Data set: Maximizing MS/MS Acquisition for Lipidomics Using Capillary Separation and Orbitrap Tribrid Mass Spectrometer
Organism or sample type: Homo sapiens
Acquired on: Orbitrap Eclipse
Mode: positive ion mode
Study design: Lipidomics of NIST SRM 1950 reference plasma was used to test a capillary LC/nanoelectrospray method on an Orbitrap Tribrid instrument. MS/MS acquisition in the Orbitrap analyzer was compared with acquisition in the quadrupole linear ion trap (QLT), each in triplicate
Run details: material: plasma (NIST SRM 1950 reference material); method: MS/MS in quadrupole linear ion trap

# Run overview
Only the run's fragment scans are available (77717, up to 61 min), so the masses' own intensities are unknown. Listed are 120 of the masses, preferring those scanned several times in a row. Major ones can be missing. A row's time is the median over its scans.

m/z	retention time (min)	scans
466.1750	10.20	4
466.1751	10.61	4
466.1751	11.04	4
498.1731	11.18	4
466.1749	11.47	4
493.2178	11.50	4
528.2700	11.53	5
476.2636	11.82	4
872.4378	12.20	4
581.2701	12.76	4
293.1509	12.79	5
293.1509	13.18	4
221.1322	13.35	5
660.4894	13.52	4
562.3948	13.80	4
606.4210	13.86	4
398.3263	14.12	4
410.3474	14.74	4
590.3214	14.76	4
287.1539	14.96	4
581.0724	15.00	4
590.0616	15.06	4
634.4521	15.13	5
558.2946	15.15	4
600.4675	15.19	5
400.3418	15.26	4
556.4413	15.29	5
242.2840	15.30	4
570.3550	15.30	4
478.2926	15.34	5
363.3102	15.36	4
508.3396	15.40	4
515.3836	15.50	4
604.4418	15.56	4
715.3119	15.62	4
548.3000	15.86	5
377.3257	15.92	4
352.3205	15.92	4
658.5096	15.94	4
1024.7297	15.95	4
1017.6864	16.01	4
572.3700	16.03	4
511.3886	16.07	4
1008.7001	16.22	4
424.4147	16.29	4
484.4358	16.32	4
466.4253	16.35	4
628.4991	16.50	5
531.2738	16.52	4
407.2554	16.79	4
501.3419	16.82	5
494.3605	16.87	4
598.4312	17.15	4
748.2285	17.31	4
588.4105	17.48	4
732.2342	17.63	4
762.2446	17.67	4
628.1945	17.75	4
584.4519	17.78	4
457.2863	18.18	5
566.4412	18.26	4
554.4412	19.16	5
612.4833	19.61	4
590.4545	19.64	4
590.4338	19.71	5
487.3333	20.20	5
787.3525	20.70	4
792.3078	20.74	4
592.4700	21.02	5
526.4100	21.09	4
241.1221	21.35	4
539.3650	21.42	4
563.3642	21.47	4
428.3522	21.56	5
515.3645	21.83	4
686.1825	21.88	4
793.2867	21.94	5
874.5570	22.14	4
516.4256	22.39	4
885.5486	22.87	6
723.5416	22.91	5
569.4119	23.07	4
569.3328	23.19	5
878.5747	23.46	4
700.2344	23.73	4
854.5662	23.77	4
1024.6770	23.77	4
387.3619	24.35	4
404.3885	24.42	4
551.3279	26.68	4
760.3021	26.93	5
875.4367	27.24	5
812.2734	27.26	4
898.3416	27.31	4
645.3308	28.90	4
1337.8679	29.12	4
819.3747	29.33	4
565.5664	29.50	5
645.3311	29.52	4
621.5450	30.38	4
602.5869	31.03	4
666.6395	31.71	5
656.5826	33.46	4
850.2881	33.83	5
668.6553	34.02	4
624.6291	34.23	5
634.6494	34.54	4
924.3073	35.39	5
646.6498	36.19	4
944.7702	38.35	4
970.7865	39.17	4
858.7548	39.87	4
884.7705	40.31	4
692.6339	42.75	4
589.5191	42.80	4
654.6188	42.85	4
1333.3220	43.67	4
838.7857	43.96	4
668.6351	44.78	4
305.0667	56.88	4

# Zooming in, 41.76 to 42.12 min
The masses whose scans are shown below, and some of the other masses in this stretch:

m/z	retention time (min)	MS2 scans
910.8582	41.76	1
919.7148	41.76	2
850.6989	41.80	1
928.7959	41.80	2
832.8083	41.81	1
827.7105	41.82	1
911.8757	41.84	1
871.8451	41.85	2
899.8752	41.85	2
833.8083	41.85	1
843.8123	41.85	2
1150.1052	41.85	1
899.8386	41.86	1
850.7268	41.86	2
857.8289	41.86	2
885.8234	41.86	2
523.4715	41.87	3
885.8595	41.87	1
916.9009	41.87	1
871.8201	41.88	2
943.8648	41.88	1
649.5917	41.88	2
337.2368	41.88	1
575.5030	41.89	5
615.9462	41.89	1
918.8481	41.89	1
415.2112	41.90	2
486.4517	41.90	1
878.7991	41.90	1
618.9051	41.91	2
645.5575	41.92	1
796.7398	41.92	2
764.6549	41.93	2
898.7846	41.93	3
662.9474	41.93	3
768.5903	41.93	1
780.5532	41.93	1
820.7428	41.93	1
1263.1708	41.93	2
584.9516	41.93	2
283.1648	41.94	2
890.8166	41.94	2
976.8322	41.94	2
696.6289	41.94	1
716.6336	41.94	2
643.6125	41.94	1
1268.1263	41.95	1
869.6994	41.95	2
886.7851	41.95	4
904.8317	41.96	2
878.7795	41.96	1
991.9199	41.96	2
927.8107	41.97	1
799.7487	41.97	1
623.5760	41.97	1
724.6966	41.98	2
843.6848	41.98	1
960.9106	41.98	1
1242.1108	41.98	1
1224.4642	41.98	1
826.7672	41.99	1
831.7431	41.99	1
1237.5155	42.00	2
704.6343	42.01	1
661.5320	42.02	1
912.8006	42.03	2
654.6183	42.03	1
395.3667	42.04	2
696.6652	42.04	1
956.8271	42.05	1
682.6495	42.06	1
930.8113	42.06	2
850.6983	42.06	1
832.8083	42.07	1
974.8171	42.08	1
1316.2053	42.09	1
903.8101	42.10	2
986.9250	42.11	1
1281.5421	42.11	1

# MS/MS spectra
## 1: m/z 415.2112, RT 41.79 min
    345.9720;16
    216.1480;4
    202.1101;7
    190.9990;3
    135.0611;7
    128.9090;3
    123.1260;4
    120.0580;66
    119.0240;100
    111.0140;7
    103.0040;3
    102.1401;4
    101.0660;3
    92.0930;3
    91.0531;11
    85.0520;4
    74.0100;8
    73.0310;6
Best ion formula, uncertain: C24H31O6+. This scan alone may not settle the call. Much of the strong signal is not assigned to this ion.

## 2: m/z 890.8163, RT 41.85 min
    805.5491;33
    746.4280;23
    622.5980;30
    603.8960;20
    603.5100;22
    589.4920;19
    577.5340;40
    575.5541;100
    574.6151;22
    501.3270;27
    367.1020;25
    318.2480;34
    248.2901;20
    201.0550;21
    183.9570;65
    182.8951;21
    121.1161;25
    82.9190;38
Best ion formula, uncertain: C56H108NO6+. Much of the strong signal is not assigned to this ion.

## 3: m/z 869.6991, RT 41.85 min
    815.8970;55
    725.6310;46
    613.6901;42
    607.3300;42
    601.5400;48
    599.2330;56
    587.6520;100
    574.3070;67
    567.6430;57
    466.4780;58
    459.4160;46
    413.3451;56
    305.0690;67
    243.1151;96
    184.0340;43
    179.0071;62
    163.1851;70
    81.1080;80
Best ion formula, uncertain: C53H98KO6+. This ion alone may not settle the call.

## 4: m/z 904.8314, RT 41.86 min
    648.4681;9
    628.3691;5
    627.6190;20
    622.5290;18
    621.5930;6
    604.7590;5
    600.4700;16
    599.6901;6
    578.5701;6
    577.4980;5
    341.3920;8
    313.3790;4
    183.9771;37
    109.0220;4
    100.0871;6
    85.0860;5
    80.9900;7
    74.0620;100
Best ion formula, uncertain: C57H110NO6+. This scan alone may not settle the call.

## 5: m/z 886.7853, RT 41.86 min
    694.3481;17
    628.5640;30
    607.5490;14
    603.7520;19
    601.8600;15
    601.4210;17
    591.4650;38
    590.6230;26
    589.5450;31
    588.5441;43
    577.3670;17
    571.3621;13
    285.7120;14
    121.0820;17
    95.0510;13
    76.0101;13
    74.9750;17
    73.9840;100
Best ion formula, uncertain: C56H104NO6+. Much of the strong signal is not assigned to this ion.

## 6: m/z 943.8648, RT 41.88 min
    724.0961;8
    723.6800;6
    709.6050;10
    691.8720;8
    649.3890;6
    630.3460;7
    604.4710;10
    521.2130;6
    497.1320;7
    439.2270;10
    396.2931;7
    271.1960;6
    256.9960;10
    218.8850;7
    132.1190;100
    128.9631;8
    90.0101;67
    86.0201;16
Best ion formula, uncertain: C56H115N2O8+.

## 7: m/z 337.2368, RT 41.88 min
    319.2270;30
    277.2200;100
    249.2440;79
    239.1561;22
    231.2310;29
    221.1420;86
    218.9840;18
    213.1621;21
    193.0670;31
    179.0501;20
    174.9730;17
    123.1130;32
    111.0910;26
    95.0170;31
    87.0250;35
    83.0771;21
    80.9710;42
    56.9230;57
No annotation.

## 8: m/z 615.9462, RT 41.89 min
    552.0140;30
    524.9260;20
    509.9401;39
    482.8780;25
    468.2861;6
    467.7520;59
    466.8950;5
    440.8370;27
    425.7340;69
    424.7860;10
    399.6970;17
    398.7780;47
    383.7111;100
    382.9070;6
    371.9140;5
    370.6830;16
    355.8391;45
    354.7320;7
Likely inorganic or metal-containing ion.

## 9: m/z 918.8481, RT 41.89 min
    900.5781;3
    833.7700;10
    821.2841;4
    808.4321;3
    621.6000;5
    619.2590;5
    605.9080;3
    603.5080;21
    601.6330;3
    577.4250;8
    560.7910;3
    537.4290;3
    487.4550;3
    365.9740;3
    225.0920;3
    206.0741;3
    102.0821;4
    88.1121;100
The ion is C58H112NO6+. Class: Glycerolipids.
Peak assignments: 833.7700: C57H101O3+

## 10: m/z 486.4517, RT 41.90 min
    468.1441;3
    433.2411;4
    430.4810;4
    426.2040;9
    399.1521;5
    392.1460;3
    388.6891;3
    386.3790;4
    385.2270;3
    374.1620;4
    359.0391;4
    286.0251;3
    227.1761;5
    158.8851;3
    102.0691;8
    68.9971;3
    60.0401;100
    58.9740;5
Best ion formula, uncertain: C29H60NO4+. Much of the strong signal is not assigned to this ion.

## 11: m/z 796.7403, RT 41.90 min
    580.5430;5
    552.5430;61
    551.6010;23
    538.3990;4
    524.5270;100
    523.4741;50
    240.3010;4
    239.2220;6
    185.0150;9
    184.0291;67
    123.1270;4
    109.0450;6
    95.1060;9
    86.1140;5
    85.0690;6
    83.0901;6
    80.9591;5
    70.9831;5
Best ion formula, uncertain: C49H98NO6+.

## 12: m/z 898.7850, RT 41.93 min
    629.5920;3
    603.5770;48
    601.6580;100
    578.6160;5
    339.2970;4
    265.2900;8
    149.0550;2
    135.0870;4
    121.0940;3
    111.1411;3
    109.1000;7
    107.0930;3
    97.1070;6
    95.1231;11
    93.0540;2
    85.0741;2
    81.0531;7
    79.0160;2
Best ion formula, uncertain: C57H104NO6+.

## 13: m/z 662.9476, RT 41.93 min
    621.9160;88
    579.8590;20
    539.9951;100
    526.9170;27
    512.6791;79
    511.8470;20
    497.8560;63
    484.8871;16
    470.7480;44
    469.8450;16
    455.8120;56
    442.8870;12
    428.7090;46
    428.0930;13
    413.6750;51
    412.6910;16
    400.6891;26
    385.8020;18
Likely inorganic or metal-containing ion.

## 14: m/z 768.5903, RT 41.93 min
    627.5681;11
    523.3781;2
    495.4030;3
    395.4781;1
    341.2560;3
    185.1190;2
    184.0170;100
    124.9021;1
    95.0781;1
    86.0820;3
Best ion formula, uncertain: C44H83NO7P+.

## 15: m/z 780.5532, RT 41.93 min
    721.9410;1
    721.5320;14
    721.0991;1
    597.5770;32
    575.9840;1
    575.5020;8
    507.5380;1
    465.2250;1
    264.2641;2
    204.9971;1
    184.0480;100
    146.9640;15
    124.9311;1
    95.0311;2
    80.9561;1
Best ion formula, uncertain: C44H79NO8P+. This scan alone may not settle the call.
Peak assignments: 575.5020: C37H67O4+

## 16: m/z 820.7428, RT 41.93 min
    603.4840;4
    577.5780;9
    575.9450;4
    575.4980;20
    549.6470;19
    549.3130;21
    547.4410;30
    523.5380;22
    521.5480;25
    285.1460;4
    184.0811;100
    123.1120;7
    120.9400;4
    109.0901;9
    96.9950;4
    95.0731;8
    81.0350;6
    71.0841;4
Best ion formula, uncertain: C51H98NO6+. This scan alone may not settle the call.

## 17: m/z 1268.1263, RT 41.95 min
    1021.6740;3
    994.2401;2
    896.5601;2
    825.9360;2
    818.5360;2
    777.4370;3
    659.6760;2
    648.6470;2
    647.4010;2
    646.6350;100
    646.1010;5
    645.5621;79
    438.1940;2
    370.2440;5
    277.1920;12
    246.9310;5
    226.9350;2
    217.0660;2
Best ion formula, uncertain: C86H148NaO4+. This ion alone may not settle the call. Much of the strong signal is not assigned to this ion.

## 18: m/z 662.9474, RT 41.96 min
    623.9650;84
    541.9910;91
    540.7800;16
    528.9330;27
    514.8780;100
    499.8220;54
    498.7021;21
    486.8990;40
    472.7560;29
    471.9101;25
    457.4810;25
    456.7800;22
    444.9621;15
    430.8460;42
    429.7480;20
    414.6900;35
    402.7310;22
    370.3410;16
Likely inorganic or metal-containing ion.

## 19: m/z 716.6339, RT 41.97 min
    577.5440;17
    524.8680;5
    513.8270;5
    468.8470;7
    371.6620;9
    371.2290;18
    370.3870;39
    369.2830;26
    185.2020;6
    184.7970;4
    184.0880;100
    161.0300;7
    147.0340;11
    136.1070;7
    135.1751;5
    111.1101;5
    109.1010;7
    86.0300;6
The ion is C49H82NO2+. This scan alone may not settle the call. Much of the strong signal is not assigned to this ion.

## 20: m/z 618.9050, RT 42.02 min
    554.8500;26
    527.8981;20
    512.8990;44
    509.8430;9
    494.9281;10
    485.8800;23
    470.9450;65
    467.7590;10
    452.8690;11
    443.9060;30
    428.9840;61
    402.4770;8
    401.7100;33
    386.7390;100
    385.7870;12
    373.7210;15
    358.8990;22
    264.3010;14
Likely inorganic or metal-containing ion.

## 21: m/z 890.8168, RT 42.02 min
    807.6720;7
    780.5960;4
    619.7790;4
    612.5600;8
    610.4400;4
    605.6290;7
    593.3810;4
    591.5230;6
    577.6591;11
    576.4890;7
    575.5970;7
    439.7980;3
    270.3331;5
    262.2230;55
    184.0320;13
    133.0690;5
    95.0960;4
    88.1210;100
Best ion formula, uncertain: C56H108NO6+. Much of the strong signal is not assigned to this ion.

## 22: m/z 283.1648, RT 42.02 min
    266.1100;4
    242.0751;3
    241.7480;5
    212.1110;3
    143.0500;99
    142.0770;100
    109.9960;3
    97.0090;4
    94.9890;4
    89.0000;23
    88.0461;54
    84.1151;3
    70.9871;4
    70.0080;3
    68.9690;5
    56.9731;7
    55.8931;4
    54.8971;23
Best ion formula, uncertain: C14H23N2O4+. This scan alone may not settle the call.

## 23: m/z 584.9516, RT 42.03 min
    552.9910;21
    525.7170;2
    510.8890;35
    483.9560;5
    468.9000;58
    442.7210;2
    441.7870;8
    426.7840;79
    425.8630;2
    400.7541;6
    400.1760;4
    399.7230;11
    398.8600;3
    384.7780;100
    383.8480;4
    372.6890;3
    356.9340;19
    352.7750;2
Likely inorganic or metal-containing ion.

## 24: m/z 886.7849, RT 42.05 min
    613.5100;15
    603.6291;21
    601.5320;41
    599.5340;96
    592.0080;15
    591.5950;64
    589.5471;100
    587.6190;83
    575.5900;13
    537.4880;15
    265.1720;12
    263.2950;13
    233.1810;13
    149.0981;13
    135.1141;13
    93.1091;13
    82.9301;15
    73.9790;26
Best ion formula, uncertain: C56H104NO6+.

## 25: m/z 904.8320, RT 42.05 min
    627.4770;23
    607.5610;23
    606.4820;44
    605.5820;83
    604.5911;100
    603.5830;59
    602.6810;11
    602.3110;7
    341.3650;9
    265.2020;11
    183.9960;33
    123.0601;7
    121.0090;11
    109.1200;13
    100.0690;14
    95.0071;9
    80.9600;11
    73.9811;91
Best ion formula, uncertain: C57H110NO6+.

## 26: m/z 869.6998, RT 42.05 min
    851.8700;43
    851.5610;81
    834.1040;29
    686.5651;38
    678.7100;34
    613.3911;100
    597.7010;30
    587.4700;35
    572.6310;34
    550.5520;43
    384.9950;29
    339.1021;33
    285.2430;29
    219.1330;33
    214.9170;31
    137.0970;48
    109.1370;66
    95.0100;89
Best ion formula, uncertain: C53H98KO6+. This ion alone may not settle the call.

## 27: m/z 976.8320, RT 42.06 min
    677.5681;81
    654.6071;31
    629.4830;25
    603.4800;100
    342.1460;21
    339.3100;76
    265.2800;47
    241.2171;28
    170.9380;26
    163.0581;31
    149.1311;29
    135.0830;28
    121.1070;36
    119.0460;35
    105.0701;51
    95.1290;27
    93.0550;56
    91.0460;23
Best ion formula, uncertain: C63H110NO6+.

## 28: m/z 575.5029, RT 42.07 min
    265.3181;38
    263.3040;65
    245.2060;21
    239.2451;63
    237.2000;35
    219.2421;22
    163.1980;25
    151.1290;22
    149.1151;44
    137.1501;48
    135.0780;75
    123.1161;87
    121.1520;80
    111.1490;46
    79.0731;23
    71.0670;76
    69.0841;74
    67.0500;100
The ion is C37H67O4+. This scan alone may not settle the call.

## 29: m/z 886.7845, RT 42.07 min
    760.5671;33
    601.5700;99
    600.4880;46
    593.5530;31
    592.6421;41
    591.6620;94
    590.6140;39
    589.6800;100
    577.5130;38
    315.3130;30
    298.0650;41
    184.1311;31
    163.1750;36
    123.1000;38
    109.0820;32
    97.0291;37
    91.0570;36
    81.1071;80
Best ion formula, uncertain: C56H104NO6+. Much of the strong signal is not assigned to this ion.

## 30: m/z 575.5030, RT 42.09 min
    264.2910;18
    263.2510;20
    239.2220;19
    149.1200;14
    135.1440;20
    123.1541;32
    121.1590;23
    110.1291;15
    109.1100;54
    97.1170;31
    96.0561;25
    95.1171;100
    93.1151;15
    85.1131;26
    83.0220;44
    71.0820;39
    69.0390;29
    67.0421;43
The ion is C37H67O4+. This scan alone may not settle the call. Much of the strong signal is not assigned to this ion.

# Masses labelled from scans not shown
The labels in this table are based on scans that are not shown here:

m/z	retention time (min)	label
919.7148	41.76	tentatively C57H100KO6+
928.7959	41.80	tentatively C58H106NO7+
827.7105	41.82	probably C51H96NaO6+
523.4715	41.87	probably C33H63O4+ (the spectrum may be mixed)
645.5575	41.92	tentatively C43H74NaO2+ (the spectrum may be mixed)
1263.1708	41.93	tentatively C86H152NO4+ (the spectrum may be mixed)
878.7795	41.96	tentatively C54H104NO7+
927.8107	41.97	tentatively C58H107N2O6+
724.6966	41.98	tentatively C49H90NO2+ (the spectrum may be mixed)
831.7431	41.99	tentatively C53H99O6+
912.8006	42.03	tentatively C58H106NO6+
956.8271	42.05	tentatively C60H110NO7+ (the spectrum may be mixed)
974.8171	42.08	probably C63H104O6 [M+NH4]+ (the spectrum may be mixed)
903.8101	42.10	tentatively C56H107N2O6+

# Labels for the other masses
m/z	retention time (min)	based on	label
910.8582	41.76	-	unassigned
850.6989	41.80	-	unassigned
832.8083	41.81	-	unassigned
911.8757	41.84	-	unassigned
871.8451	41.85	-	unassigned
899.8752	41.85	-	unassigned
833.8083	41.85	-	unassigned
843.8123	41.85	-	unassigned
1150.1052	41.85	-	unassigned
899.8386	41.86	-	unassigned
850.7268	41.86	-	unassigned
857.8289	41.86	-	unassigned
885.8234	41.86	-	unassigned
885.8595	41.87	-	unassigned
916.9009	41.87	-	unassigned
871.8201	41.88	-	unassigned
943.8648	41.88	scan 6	tentatively C56H115N2O8+
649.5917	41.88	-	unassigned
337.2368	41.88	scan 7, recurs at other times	unassigned (perhaps background, or a peak's tail)
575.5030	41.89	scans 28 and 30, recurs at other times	probably C37H67O4+ (perhaps background, or a peak's tail)
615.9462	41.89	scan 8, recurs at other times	probably an inorganic or metal-containing ion (perhaps background, or a peak's tail)
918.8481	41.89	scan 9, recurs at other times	C58H112NO6+ (perhaps background, or a peak's tail)
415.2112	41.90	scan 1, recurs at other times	tentatively C24H31O6+ (the spectrum may be mixed) (perhaps background, or a peak's tail)
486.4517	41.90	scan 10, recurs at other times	tentatively C29H60NO4+ (the spectrum may be mixed) (perhaps background, or a peak's tail)
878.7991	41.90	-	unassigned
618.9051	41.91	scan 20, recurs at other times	probably an inorganic or metal-containing ion (perhaps background, or a peak's tail)
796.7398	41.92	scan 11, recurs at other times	tentatively C49H98NO6+ (perhaps background, or a peak's tail)
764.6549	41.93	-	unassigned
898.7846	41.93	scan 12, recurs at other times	tentatively C57H104NO6+ (perhaps background, or a peak's tail)
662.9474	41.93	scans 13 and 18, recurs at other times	probably an inorganic or metal-containing ion (perhaps background, or a peak's tail)
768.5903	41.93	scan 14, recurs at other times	tentatively C44H83NO7P+ (perhaps background, or a peak's tail)
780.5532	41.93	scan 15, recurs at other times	tentatively C44H79NO8P+ (perhaps background, or a peak's tail)
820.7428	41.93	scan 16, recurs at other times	tentatively C51H98NO6+ (perhaps background, or a peak's tail)
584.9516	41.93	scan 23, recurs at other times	probably an inorganic or metal-containing ion (perhaps background, or a peak's tail)
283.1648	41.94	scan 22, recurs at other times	tentatively C14H23N2O4+ (perhaps background, or a peak's tail)
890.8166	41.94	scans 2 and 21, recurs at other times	tentatively C56H108NO6+ (the spectrum may be mixed) (perhaps background, or a peak's tail)
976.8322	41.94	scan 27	tentatively C63H110NO6+
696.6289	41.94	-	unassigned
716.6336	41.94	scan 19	probably C49H82NO2+ (the spectrum may be mixed)
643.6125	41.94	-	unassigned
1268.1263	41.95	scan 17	tentatively C86H148NaO4+ (the spectrum may be mixed)
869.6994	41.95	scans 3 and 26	tentatively C53H98KO6+
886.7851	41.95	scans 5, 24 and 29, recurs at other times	tentatively C56H104NO6+ (the spectrum may be mixed) (perhaps background, or a peak's tail)
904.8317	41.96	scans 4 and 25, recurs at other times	tentatively C57H110NO6+ (perhaps background, or a peak's tail)
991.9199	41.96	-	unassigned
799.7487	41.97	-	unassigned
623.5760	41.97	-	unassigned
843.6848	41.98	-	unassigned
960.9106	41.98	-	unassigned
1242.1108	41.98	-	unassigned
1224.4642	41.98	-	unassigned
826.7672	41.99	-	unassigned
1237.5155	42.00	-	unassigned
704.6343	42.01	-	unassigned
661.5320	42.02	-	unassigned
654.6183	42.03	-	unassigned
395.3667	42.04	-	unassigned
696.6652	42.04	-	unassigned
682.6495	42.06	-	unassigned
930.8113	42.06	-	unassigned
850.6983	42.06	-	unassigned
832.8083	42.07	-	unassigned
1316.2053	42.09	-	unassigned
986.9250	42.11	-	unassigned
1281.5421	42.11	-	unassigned